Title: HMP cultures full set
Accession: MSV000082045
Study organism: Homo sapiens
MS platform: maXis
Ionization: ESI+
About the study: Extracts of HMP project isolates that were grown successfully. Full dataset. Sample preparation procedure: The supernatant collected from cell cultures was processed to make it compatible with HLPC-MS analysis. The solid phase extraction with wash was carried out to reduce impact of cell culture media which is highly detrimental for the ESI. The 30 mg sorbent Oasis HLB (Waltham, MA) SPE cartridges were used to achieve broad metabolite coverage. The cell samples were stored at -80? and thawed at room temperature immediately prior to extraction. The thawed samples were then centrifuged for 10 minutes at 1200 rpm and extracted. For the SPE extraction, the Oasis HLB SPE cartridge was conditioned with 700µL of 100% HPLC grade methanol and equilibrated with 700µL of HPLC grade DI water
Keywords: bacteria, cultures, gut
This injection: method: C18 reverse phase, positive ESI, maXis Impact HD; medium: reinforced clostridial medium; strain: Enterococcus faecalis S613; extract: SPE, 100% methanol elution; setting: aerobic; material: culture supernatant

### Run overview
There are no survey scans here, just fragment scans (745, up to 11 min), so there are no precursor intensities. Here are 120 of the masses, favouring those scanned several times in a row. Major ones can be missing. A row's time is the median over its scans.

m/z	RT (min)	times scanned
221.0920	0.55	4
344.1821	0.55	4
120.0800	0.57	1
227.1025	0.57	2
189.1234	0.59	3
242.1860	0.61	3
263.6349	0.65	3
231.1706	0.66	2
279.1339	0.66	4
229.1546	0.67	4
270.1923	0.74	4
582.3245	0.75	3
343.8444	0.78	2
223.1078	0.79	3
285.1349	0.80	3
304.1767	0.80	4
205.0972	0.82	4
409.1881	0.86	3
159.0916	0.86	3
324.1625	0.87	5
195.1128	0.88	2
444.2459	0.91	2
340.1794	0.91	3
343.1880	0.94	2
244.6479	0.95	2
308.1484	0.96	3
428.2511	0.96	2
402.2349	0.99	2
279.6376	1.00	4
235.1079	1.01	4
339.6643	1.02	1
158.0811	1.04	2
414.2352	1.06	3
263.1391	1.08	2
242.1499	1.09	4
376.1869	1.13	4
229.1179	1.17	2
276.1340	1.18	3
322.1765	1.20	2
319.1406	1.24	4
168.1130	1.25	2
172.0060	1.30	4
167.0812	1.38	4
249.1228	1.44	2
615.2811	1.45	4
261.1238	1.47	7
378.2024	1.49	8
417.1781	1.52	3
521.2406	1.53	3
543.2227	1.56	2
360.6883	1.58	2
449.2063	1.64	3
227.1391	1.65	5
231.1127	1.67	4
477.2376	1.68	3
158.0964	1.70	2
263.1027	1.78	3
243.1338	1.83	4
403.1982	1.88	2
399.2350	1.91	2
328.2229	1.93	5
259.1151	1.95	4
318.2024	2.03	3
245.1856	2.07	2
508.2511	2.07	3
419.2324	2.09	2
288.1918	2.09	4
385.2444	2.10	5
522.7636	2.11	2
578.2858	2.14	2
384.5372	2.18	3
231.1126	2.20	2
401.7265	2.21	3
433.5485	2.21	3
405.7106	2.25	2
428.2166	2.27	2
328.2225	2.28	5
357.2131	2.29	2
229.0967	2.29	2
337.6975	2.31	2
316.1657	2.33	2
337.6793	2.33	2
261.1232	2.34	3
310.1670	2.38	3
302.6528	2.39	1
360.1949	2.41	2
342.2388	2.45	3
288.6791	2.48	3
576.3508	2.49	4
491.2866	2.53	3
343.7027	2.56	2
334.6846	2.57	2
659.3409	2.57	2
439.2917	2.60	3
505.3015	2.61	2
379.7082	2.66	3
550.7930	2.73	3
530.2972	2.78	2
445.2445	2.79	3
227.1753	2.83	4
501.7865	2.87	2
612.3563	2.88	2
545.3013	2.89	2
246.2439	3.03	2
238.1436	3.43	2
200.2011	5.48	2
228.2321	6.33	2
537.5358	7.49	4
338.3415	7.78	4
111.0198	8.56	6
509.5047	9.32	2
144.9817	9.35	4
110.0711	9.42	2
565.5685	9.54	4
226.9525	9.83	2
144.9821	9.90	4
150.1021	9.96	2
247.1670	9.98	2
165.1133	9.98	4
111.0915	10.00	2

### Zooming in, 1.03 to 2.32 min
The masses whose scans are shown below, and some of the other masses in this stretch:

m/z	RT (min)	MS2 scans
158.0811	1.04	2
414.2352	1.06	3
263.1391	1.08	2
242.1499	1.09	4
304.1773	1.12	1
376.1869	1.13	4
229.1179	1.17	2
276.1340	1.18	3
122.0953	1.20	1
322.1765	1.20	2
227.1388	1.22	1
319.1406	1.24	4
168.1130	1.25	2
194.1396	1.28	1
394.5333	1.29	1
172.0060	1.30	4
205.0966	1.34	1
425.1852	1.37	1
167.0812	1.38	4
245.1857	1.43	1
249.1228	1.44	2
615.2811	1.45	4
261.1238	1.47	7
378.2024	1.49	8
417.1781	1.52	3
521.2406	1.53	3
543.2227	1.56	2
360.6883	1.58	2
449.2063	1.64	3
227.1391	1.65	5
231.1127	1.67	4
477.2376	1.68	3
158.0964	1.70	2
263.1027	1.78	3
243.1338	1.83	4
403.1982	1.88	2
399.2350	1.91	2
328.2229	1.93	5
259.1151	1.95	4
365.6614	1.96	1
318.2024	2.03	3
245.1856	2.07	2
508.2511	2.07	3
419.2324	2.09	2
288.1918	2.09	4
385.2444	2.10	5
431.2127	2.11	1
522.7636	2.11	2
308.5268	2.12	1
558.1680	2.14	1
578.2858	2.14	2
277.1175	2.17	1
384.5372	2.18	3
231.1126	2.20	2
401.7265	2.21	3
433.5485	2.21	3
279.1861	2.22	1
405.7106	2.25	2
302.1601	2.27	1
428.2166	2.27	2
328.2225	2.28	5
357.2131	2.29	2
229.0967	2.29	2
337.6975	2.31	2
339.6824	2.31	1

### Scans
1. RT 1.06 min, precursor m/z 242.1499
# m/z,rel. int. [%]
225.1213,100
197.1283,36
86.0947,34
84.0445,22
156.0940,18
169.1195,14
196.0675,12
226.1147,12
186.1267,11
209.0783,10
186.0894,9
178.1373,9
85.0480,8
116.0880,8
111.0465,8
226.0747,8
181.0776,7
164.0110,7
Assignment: Tentative composition C11H20N3O3+.
Peak assignments: 84.0445: C4H6NO+; 197.1283: C10H17N2O2+ (CH3NO lost); 225.1213: C11H17N2O3+ (NH3 lost)

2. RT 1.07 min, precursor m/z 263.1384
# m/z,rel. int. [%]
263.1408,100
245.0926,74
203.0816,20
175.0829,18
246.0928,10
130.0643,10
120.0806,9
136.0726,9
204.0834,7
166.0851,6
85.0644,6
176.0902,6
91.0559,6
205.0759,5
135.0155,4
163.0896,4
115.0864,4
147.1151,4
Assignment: Fragments with one fitting formula: 130.0643 C9H8N+, 115.0864 C5H11N2O+.

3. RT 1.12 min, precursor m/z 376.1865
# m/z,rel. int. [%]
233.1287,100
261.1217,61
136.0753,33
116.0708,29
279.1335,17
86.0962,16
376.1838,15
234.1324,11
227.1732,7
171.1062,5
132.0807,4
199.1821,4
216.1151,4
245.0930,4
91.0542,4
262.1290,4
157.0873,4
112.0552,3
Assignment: [M+H]+ of C19H25N3O5; probably Pro-Tyr-Pro, O=C(NC(Cc1ccc(O)cc1)C(=O)N1CCCC1C(=O)O)C1CCCN1 or a near isomer.
Peak assignments: 86.0962: C5H12N+; 116.0708: C5H10NO2+; 132.0807: C9H10N+; 136.0753: C8H10NO+; 233.1287: C13H17N2O2+; 261.1217: C14H17N2O3+; 279.1335: C14H19N2O4+ (C5H7NO lost); 376.1838: C19H26N3O5+ (precursor)

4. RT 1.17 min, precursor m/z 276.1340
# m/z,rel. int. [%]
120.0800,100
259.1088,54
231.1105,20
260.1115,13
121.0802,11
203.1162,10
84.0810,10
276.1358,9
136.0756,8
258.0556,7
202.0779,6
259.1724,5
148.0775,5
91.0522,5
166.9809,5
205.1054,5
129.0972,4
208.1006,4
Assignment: C14H18N3O3+; most likely C14H17N3O3 as [M+H]+. No structure assigned.
Peak assignments: 84.0810: C5H10N+; 136.0756: C8H10NO+; 203.1162: C12H15N2O+ (C2H3NO2 lost); 231.1105: C13H15N2O2+ (CH3NO lost); 259.1088: C14H15N2O3+ (NH3 lost); 276.1358: C14H18N3O3+ (precursor)

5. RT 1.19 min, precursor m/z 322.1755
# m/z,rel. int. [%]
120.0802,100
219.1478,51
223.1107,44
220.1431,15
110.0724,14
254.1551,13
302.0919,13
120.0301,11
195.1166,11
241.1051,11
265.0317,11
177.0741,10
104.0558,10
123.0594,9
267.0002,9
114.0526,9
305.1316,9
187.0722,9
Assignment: C16H24N3O4+; most likely C16H23N3O4 as [M+H]+. No structure assigned.
Possible structures for C16H23N3O4 [M+H]+ (probability): Val-Phe-Gly, CC(C)C(N)C(=O)NC(Cc1ccccc1)C(=O)NCC(=O)O 14%; Phe-Val-Gly, CC(C)C(NC(=O)C(N)Cc1ccccc1)C(=O)NCC(=O)O 11%; CCCC(N)C(=O)NC(Cc1ccccc1)C(=O)NCC(=O)O (in silico) 3%; Phe-Gly-Val, CC(C)C(NC(=O)CNC(=O)C(N)Cc1ccccc1)C(=O)O 3%; not listed 69%
Peak assignments: 187.0722: C7H11N2O4+; 195.1166: C15H15+; 219.1478: C13H19N2O+; 220.1431: C12H18N3O+; 223.1107: C14H13N3+•; 241.1051: C10H15N3O4+•

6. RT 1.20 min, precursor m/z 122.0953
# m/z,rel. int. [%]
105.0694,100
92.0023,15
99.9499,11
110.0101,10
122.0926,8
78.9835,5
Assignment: Tentative composition C8H12N+. This scan alone may not settle the call.
Peak assignments: 105.0694: C8H9+ (NH3 lost)

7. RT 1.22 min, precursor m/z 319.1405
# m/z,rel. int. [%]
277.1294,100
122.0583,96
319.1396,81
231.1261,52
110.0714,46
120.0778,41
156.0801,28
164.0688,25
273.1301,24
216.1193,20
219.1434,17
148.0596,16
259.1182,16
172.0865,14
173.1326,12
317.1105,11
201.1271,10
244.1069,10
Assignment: C15H19N4O4+; most likely C15H18N4O4 as [M+H]+. No structure assigned. This scan alone may not settle the call.
Peak assignments: 110.0714: C5H8N3+; 148.0596: C5H10NO4+; 156.0801: C11H10N+; 164.0688: C7H8N4O+•; 172.0865: C10H10N3+; 173.1326: C13H17+; 231.1261: C14H17NO2+•; 244.1069: C13H14N3O2+ (C2H5NO2 lost); 259.1182: C13H15N4O2+ (C2H4O2 lost); 277.1294: C13H17N4O3+ (C2H2O lost); 319.1396: C15H19N4O4+ (precursor)

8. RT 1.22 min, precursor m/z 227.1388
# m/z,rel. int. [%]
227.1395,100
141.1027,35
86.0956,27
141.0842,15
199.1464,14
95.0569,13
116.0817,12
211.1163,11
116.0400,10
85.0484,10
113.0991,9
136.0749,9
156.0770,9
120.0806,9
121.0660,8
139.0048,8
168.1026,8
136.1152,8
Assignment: The ion is C11H19N2O3+. This scan alone may not settle the call.

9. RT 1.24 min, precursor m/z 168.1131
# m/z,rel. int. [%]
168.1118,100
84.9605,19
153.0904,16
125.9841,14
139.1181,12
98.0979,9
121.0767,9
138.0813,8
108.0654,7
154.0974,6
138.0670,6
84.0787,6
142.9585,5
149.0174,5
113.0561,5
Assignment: Tentative composition C8H14N3O+. This scan alone may not settle the call.

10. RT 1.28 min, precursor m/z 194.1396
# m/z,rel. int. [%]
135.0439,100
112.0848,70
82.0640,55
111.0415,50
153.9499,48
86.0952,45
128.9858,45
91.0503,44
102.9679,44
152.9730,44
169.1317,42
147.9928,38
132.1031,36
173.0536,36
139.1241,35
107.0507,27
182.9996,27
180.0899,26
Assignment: Tentative composition C8H20NO4+. This scan alone may not settle the call. Much of the strong signal is not assigned to this ion.

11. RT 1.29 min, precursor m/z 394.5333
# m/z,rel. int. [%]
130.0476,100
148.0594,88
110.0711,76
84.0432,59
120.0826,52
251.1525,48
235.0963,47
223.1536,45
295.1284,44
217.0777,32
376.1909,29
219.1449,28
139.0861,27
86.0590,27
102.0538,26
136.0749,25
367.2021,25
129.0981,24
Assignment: Fragments with one fitting formula: 102.0538 C4H8NO2+, 86.0590 C4H8NO+.

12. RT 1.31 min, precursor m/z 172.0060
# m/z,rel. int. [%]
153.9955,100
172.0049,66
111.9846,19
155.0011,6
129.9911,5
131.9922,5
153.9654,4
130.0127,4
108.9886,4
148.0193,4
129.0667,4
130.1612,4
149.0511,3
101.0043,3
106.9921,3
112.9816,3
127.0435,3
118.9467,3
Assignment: C6H6NO3S+; most likely C6H5NO3S as [M+H]+. No structure assigned. This scan alone may not settle the call.
Possible structures for C6H5NO3S [M+H]+ (probability): 2-acetyl-1,3-thiazole-4-carboxylic acid, CC(=O)c1nc(C(=O)O)cs1 33%; not listed 67%
Peak assignments: 111.9846: C4H2NOS+ (C2H4O2 lost); 153.9955: C6H4NO2S+ (H2O lost); 172.0049: C6H6NO3S+ (precursor)

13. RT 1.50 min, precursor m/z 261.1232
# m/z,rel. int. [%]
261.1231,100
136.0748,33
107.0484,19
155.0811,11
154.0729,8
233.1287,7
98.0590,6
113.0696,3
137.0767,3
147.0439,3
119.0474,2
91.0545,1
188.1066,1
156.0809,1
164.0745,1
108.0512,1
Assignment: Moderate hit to cyclo(tyrosyl-prolyl), O=C1C(Cc2ccc(O)cc2)N=C(O)C2CCCN12; C14H16N2O3 as [M+H]+. The formula is firmer than the structure. Compound class: Carboxylic acids and derivatives.
Peak assignments: 91.0545: C7H7+; 98.0590: C5H8NO+; 107.0484: C7H7O+; 113.0696: C5H9N2O+; 136.0748: C8H10NO+; 147.0439: C9H7O2+; 154.0729: C7H10N2O2+•; 155.0811: C7H11N2O2+; 188.1066: C12H14NO+ (C2H3NO2 lost); 233.1287: C13H17N2O2+ (CO lost); 261.1231: C14H17N2O3+ (precursor)

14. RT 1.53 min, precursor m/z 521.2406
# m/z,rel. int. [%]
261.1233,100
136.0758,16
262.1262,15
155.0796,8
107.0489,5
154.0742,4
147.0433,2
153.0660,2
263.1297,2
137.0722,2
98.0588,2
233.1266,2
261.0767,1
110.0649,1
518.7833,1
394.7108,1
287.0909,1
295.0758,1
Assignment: Comes out with scan 13, and together they fit one molecule, C14H16N2O3, as [M+H]+ there and [2M+H]+ here. The ion is then C28H33N4O6+.
Peak assignments: 107.0489: C7H7O+; 136.0758: C8H10NO+; 261.1233: C14H17N2O3+

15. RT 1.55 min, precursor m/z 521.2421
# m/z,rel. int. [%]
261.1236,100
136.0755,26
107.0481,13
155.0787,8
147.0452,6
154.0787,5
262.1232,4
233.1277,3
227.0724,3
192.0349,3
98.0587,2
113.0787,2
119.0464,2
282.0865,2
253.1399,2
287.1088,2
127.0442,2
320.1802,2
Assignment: Appears at about the same time as scan 13, and the two masses fit one molecule, C14H16N2O3, as [M+H]+ there and [2M+H]+ here. That would make the ion C28H33N4O6+.
Peak assignments: 107.0481: C7H7O+; 136.0755: C8H10NO+; 261.1236: C14H17N2O3+

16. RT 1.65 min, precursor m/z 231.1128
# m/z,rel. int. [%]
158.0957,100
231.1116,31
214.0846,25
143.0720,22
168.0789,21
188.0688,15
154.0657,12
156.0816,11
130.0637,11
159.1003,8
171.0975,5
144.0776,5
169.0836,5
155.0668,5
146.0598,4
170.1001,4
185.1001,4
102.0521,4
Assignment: Level 3: C13H14N2O2 | [M+H]+ | Tetrahydroharman-3-carboxylic acid or isomer | CC1NC(C(=O)O)Cc2c1[nH]c1ccccc21. (Alkaloids and derivatives > Harmala alkaloids).
Peak assignments: 130.0637: C9H8N+; 143.0720: C10H9N+•; 146.0598: C9H8NO+ (C4H7NO lost); 154.0657: C11H8N+ (C2H7NO2 lost); 158.0957: C11H12N+ (C2H3NO2 lost); 188.0688: C11H10NO2+ (C2H5N lost); 214.0846: C13H12NO2+ (NH3 lost); 231.1116: C13H15N2O2+ (precursor)

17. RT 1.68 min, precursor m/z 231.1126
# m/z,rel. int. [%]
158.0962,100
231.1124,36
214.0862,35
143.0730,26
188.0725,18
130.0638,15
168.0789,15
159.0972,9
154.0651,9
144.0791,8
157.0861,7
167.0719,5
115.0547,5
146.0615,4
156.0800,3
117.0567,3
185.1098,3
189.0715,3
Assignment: [M+H]+ of Tetrahydroharman-3-carboxylic acid (C13H14N2O2); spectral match. CC1NC(C(=O)O)Cc2c1[nH]c1ccccc21 Stereochemistry is not determined. Belongs to Harmala alkaloids.
Peak assignments: 115.0547: C9H7+; 130.0638: C9H8N+ indolylmethyl (quinolinium); 143.0730: C10H9N+•; 154.0651: C11H8N+ (C2H7NO2 lost); 156.0800: C11H10N+ (C2H5NO2 lost); 158.0962: C11H12N+ (C2H3NO2 lost); 214.0862: C13H12NO2+ (NH3 lost); 231.1124: C13H15N2O2+ (precursor)

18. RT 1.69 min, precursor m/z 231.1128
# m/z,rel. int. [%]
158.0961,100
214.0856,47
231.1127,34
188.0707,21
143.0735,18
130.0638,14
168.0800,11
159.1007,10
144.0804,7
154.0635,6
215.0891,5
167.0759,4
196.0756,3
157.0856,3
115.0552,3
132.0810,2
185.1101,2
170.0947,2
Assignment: Level 2: Tetrahydroharman-3-carboxylic acid | C13H14N2O2 | [M+H]+ | CC1NC(C(=O)O)Cc2c1[nH]c1ccccc21. Class: Alkaloids and derivatives > Harmala alkaloids.
Peak assignments: 130.0638: C9H8N+ indolylmethyl (quinolinium); 143.0735: C10H9N+•; 144.0804: C10H10N+ (C3H5NO2 lost); 154.0635: C11H8N+ (C2H7NO2 lost); 158.0961: C11H12N+ (C2H3NO2 lost); 168.0800: C12H10N+ (CH5NO2 lost); 170.0947: C12H12N+ (CH3NO2 lost); 188.0707: C11H10NO2+ (C2H5N lost); 196.0756: C13H10NO+ (H2O + NH3 lost); 214.0856: C13H12NO2+ (NH3 lost); 231.1127: C13H15N2O2+ (precursor)

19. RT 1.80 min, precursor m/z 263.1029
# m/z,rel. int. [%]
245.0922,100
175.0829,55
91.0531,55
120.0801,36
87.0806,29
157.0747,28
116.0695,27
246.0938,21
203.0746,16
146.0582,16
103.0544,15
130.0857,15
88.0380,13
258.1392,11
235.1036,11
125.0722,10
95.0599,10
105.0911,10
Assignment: C13H15N2O4+; most likely C13H14N2O4 as [M+H]+. No structure assigned.
Possible structures for C13H14N2O4 [M+H]+ (probability): O=C(O)CC1NC(=O)C(Cc2ccccc2)NC1=O 18%; CC1(c2ccccc2)NC(=O)N(CCC(=O)O)C1=O 5%; 3-(2,4-dioxo-1,3-diazinan-1-yl)-4-ethylbenzoic acid, CCc1ccc(C(=O)O)cc1N1CCC(=O)NC1=O 4%; not listed 73%
Peak assignments: 87.0806: C5H11O+; 88.0380: C3H6NO2+; 91.0531: C7H7+; 95.0599: C5H7N2+; 103.0544: C8H7+; 116.0695: C5H10NO2+; 157.0747: C10H9N2+; 245.0922: C13H13N2O3+ (H2O lost)

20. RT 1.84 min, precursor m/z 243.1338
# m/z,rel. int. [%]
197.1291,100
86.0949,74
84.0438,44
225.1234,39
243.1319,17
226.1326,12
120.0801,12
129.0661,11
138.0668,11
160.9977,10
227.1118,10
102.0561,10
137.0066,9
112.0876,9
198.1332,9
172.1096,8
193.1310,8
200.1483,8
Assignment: C11H19N2O4+; most likely C11H18N2O4 as [M+H]+. No structure assigned. Class: Carboxylic acids and derivatives.
Possible structures for C11H18N2O4 [M+H]+ (probability): 3-(5-butan-2-yl-3,6-dioxopiperazin-2-yl)propanoic acid, CCC(C)C1NC(=O)C(CCC(=O)O)NC1=O 7%; PyroglutamylIsoleucine, CCC(C)C(NC(=O)C1CCC(=O)N1)C(=O)O 6%; Pyroglutamylleucine, CC(C)CC(NC(=O)C1CCC(=O)N1)C(=O)O 5%; not listed 82%
Peak assignments: 84.0438: C4H6NO+; 86.0949: C5H12N+; 129.0661: C5H9N2O2+; 138.0668: C8H10O2+•; 197.1291: C10H17N2O2+ (CH2O2 lost); 225.1234: C11H17N2O3+ (H2O lost); 243.1319: C11H19N2O4+ (precursor)

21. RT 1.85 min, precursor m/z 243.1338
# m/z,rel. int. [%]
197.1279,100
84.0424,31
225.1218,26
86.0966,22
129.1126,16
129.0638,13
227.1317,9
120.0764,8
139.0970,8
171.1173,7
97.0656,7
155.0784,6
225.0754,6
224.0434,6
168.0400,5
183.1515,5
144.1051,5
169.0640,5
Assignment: C11H19N2O4+; most likely C11H18N2O4 as [M+H]+. No structure assigned. Class: Carboxylic acids and derivatives.
Possible structures for C11H18N2O4 [M+H]+ (probability): Pyroglutamylleucine, CC(C)CC(NC(=O)C1CCC(=O)N1)C(=O)O 38%; PyroglutamylIsoleucine, CCC(C)C(NC(=O)C1CCC(=O)N1)C(=O)O 20%; not listed 42%
Peak assignments: 86.0966: C5H12N+; 97.0656: C6H9O+; 197.1279: C10H17N2O2+ (CH2O2 lost); 225.1218: C11H17N2O3+ (H2O lost)

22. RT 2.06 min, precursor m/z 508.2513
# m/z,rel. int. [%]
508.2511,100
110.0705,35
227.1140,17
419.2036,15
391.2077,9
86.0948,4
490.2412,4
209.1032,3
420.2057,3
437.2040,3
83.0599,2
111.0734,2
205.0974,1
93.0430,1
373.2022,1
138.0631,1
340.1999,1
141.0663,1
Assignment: C22H34N7O7+; most likely C22H33N7O7 as [M+H]+. No structure assigned. Class: Polypeptides.
Possible structures for C22H33N7O7 [M+H]+ (probability): CCC(C)C(NC(=O)CNC(=O)C1CCC(=O)N1)C(=O)NC(Cc1cnc[nH]1)C(=O)NC(C)C(=O)O (in silico) 21%; not listed 79%
Peak assignments: 83.0599: C4H7N2+; 110.0705: C5H8N3+; 209.1032: C9H13N4O2+; 227.1140: C9H15N4O3+; 391.2077: C18H27N6O4+; 419.2036: C19H27N6O5+ (C3H7NO2 lost); 437.2040: C20H29N4O7+ (C2H5N3 lost); 490.2412: C22H32N7O6+ (H2O lost); 508.2511: C22H34N7O7+ (precursor)

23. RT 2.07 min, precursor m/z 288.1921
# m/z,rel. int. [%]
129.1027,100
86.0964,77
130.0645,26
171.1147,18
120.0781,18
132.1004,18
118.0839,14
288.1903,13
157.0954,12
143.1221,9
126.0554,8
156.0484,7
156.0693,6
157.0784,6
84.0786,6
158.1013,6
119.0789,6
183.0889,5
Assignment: C13H26N3O4+; most likely C13H25N3O4 as [M+H]+. No structure assigned.
Possible structures for C13H25N3O4 [M+H]+ (probability): Gly-Val-Leu, CC(C)CC(NC(=O)C(NC(=O)CN)C(C)C)C(=O)O 10%; Gly-Leu-Val, CC(C)CC(NC(=O)CN)C(=O)NC(C(=O)O)C(C)C 8%; Leu-Gly-Val, CC(C)CC(N)C(=O)NCC(=O)NC(C(=O)O)C(C)C 7%; Gly-Ile-Val, CCC(C)C(NC(=O)CN)C(=O)NC(C(=O)O)C(C)C 6%; Gly-Val-Ile, CCC(C)C(NC(=O)C(NC(=O)CN)C(C)C)C(=O)O 5%; not listed 64%
Peak assignments: 86.0964: C5H12N+; 126.0554: C6H8NO2+; 129.1027: C6H13N2O+; 130.0645: C9H8N+; 132.1004: C6H14NO2+; 288.1903: C13H26N3O4+ (precursor)

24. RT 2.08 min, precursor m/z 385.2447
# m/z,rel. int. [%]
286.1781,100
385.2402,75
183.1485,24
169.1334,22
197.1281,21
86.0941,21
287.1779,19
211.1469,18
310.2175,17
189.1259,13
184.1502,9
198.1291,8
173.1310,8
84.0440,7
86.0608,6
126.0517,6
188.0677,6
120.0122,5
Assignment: C18H33N4O5+; most likely C18H32N4O5 as [M+H]+. No structure assigned. Class: Polypeptides.
Possible structures for C18H32N4O5 [M+H]+ (probability): CC(C)CC(NC(=O)C1CCCN1C(=O)C(N)C(C)C)C(=O)NCC(=O)O (in silico) 7%; CCC(C)C(NC(=O)C1CCCN1C(=O)C(N)C(C)C)C(=O)NCC(=O)O (in silico) 4%; not listed 89%
Peak assignments: 84.0440: C4H6NO+; 86.0608: C4H8NO+; 169.1334: C9H17N2O+; 173.1310: C13H17+; 183.1485: C10H19N2O+; 189.1259: C13H17O+; 197.1281: C10H17N2O2+; 211.1469: C16H19+; 385.2402: C18H33N4O5+ (precursor)

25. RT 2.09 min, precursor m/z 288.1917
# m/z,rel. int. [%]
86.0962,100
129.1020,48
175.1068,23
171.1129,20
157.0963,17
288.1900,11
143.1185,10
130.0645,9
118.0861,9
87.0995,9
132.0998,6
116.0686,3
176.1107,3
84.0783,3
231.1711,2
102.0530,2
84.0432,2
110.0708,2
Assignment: C13H26N3O4+; most likely C13H25N3O4 as [M+H]+. No structure assigned.
Possible structures for C13H25N3O4 [M+H]+ (probability): Gly-Val-Leu, CC(C)CC(NC(=O)C(NC(=O)CN)C(C)C)C(=O)O 10%; Gly-Leu-Val, CC(C)CC(NC(=O)CN)C(=O)NC(C(=O)O)C(C)C 8%; Leu-Gly-Val, CC(C)CC(N)C(=O)NCC(=O)NC(C(=O)O)C(C)C 7%; Gly-Ile-Val, CCC(C)C(NC(=O)CN)C(=O)NC(C(=O)O)C(C)C 6%; Gly-Val-Ile, CCC(C)C(NC(=O)C(NC(=O)CN)C(C)C)C(=O)O 5%; not listed 64%
Peak assignments: 86.0962: C5H12N+; 118.0861: C5H12NO2+; 129.1020: C6H13N2O+; 130.0645: C9H8N+; 143.1185: C7H15N2O+; 157.0963: C7H13N2O2+; 171.1129: C8H15N2O2+; 175.1068: C7H15N2O3+; 288.1900: C13H26N3O4+ (precursor)

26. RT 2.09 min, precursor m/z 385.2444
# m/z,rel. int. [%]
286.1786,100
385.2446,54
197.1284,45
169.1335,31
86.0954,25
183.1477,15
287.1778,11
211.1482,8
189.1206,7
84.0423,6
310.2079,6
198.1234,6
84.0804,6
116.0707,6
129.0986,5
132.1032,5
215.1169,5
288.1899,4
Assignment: C18H33N4O5+; most likely C18H32N4O5 as [M+H]+. No structure assigned. Class: Polypeptides.
Possible structures for C18H32N4O5 [M+H]+ (probability): CC(C)CC(NC(=O)C1CCCN1C(=O)C(N)C(C)C)C(=O)NCC(=O)O (in silico) 15%; CCC(C)C(NC(=O)C1CCCN1C(=O)C(N)C(C)C)C(=O)NCC(=O)O (in silico) 4%; not listed 81%
Peak assignments: 84.0804: C5H10N+; 86.0954: C5H12N+; 116.0707: C5H10NO2+; 169.1335: C9H17N2O+; 183.1477: C10H19N2O+; 197.1284: C10H17N2O2+; 198.1234: C9H16N3O2+; 211.1482: C16H19+; 288.1899: C13H26N3O4+ (C5H7NO lost); 385.2446: C18H33N4O5+ (precursor)

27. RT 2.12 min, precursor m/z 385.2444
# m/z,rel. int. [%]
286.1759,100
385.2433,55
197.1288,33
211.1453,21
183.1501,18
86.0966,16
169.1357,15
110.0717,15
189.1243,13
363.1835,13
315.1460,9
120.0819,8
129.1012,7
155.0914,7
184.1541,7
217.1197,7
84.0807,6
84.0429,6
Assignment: C18H33N4O5+; most likely C18H32N4O5 as [M+H]+. No structure assigned. Class: Polypeptides.
Possible structures for C18H32N4O5 [M+H]+ (probability): CC(C)CC(NC(=O)C1CCCN1C(=O)C(N)C(C)C)C(=O)NCC(=O)O (in silico) 15%; CCC(C)C(NC(=O)C1CCCN1C(=O)C(N)C(C)C)C(=O)NCC(=O)O (in silico) 4%; not listed 81%
Peak assignments: 84.0807: C5H10N+; 86.0966: C5H12N+; 110.0717: C5H8N3+; 129.1012: C6H13N2O+; 155.0914: C6H11N4O+; 183.1501: C10H19N2O+; 189.1243: C8H17N2O3+; 197.1288: C10H17N2O2+; 286.1759: C13H24N3O4+ (C5H9NO lost); 385.2433: C18H33N4O5+ (precursor)

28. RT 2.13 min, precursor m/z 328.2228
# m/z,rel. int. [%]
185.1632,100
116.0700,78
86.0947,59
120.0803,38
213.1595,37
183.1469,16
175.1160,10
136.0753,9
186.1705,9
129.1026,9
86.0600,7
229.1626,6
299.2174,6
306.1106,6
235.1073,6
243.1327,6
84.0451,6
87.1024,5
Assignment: C16H30N3O4+; most likely C16H29N3O4 as [M+H]+. No structure assigned.
Possible structures for C16H29N3O4 [M+H]+ (probability): Val-Leu-Pro, CC(C)CC(NC(=O)C(N)C(C)C)C(=O)N1CCCC1C(=O)O 4%; Leu-Val-Pro, CC(C)CC(N)C(=O)NC(C(=O)N1CCCC1C(=O)O)C(C)C 4%; Val-Ile-Pro, CCC(C)C(NC(=O)C(N)C(C)C)C(=O)N1CCCC1C(=O)O 3%; Ile-Val-Pro, CCC(C)C(N)C(=O)NC(C(=O)N1CCCC1C(=O)O)C(C)C 3%; not listed 86%
Peak assignments: 84.0451: C4H6NO+; 86.0600: C4H8NO+; 116.0700: C5H10NO2+; 129.1026: C6H13N2O+; 136.0753: C8H10NO+; 185.1632: C10H21N2O+; 213.1595: C11H21N2O2+; 243.1327: C11H19N2O4+ (C5H11N lost)

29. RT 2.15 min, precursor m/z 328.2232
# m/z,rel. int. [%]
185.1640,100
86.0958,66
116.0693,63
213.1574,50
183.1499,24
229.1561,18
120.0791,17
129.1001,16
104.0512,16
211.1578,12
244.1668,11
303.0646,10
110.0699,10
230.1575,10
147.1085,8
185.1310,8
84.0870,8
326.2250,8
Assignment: C16H30N3O4+; most likely C16H29N3O4 as [M+H]+. No structure assigned.
Possible structures for C16H29N3O4 [M+H]+ (probability): Val-Leu-Pro, CC(C)CC(NC(=O)C(N)C(C)C)C(=O)N1CCCC1C(=O)O 4%; Leu-Val-Pro, CC(C)CC(N)C(=O)NC(C(=O)N1CCCC1C(=O)O)C(C)C 4%; Val-Ile-Pro, CCC(C)C(NC(=O)C(N)C(C)C)C(=O)N1CCCC1C(=O)O 3%; Ile-Val-Pro, CCC(C)C(N)C(=O)NC(C(=O)N1CCCC1C(=O)O)C(C)C 3%; not listed 86%
Peak assignments: 86.0958: C5H12N+; 110.0699: C5H8N3+; 116.0693: C5H10NO2+; 183.1499: C10H19N2O+; 185.1310: C14H17+; 185.1640: C10H21N2O+; 229.1561: C14H19N3+•

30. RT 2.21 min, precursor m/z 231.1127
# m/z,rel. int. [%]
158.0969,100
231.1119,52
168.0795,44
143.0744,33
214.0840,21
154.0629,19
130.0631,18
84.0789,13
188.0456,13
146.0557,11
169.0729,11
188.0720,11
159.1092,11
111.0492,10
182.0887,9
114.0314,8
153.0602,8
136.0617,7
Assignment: C13H15N2O2+; most likely C13H14N2O2 as [M+H]+. No structure assigned.
Possible structures for C13H14N2O2 [M+H]+ (probability): Tetrahydroharman-3-carboxylic acid, CC1NC(C(=O)O)Cc2c1[nH]c1ccccc21 21%; not listed 79%
Peak assignments: 158.0969: C11H12N+ (C2H3NO2 lost); 168.0795: C12H10N+ (CH5NO2 lost); 214.0840: C13H12NO2+ (NH3 lost); 231.1119: C13H15N2O2+ (precursor)

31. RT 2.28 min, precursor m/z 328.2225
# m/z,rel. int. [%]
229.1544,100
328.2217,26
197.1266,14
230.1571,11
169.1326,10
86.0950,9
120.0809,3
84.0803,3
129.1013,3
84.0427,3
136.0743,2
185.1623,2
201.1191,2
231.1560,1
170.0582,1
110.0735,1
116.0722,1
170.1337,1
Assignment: C16H30N3O4+; most likely C16H29N3O4 as [M+H]+. No structure assigned. Class: Carboxylic acids and derivatives.
Possible structures for C16H29N3O4 [M+H]+ (probability): Diprotin B, CC(C)CC(NC(=O)C1CCCN1C(=O)C(N)C(C)C)C(=O)O 44%; CCC(C)C(NC(=O)C1CCCN1C(=O)C(N)C(C)C)C(=O)O 30%; not listed 26%
Peak assignments: 86.0950: C5H12N+; 169.1326: C9H17N2O+; 197.1266: C10H17N2O2+; 229.1544: C11H21N2O3+ (C5H9NO lost); 328.2217: C16H30N3O4+ (precursor)

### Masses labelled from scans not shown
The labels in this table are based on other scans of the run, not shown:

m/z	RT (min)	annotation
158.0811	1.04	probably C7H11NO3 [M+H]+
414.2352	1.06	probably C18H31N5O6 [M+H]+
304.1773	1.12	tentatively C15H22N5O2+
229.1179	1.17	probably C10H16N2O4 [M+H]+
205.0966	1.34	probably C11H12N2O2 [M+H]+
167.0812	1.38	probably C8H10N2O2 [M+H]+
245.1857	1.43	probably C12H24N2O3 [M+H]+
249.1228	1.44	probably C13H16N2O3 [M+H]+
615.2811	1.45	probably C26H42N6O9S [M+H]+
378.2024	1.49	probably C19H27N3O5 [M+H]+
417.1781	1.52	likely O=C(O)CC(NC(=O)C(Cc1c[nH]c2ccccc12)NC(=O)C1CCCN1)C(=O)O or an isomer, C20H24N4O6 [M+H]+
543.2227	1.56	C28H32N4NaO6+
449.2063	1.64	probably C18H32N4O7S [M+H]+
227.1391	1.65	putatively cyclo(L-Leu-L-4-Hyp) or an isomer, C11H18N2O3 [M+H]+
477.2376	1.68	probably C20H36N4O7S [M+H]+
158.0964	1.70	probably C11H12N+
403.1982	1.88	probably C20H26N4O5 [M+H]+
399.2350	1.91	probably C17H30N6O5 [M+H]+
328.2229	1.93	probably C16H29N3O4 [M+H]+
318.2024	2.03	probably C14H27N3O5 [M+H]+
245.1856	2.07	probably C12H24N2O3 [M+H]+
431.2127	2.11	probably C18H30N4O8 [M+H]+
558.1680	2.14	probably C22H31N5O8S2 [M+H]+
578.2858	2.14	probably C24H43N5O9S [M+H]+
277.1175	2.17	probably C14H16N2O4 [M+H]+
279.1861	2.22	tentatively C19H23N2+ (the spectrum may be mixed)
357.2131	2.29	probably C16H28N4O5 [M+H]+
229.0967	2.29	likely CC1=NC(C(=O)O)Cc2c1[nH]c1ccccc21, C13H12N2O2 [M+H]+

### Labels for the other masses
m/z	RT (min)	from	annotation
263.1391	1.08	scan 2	unknown
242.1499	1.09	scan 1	tentatively C11H20N3O3+
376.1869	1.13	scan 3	likely Pro-Tyr-Pro or an isomer, C19H25N3O5 [M+H]+
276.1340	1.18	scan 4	probably C14H17N3O3 [M+H]+
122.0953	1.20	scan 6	tentatively C8H12N+
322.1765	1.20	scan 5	probably C16H23N3O4 [M+H]+
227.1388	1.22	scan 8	probably C11H19N2O3+
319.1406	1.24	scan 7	probably C15H18N4O4 [M+H]+
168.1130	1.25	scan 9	tentatively C8H14N3O+
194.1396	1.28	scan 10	tentatively C8H20NO4+ (the spectrum may be mixed)
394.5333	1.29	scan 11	unknown
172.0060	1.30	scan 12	probably C6H5NO3S [M+H]+
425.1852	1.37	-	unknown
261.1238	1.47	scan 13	tentatively cyclo(tyrosyl-prolyl) or an isomer, C14H16N2O3 [M+H]+
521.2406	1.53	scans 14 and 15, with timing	probably [2M+H]+ of the molecule that gives 261.1238 (tentatively cyclo(tyrosyl-prolyl) or an isomer)
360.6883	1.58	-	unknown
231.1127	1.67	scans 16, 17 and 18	putatively Tetrahydroharman-3-carboxylic acid, C13H14N2O2 [M+H]+
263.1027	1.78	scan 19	probably C13H14N2O4 [M+H]+
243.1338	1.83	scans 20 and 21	probably C11H18N2O4 [M+H]+
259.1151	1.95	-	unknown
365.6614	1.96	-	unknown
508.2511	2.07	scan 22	probably C22H33N7O7 [M+H]+
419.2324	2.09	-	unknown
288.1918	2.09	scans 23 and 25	probably C13H25N3O4 [M+H]+
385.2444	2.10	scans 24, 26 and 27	probably C18H32N4O5 [M+H]+
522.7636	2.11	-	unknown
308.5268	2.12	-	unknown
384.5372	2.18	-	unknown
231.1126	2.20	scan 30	probably C13H14N2O2 [M+H]+
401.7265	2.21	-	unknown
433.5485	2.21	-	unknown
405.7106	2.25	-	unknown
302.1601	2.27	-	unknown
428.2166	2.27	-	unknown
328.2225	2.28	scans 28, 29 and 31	probably C16H29N3O4 [M+H]+
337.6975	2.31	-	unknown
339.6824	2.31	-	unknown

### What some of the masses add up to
- At 1.47 min, 2 masses probably come from one molecule, tentatively cyclo(tyrosyl-prolyl) or an isomer (C14H16N2O3): 261.1238 [M+H]+ and 521.2406 [2M+H]+.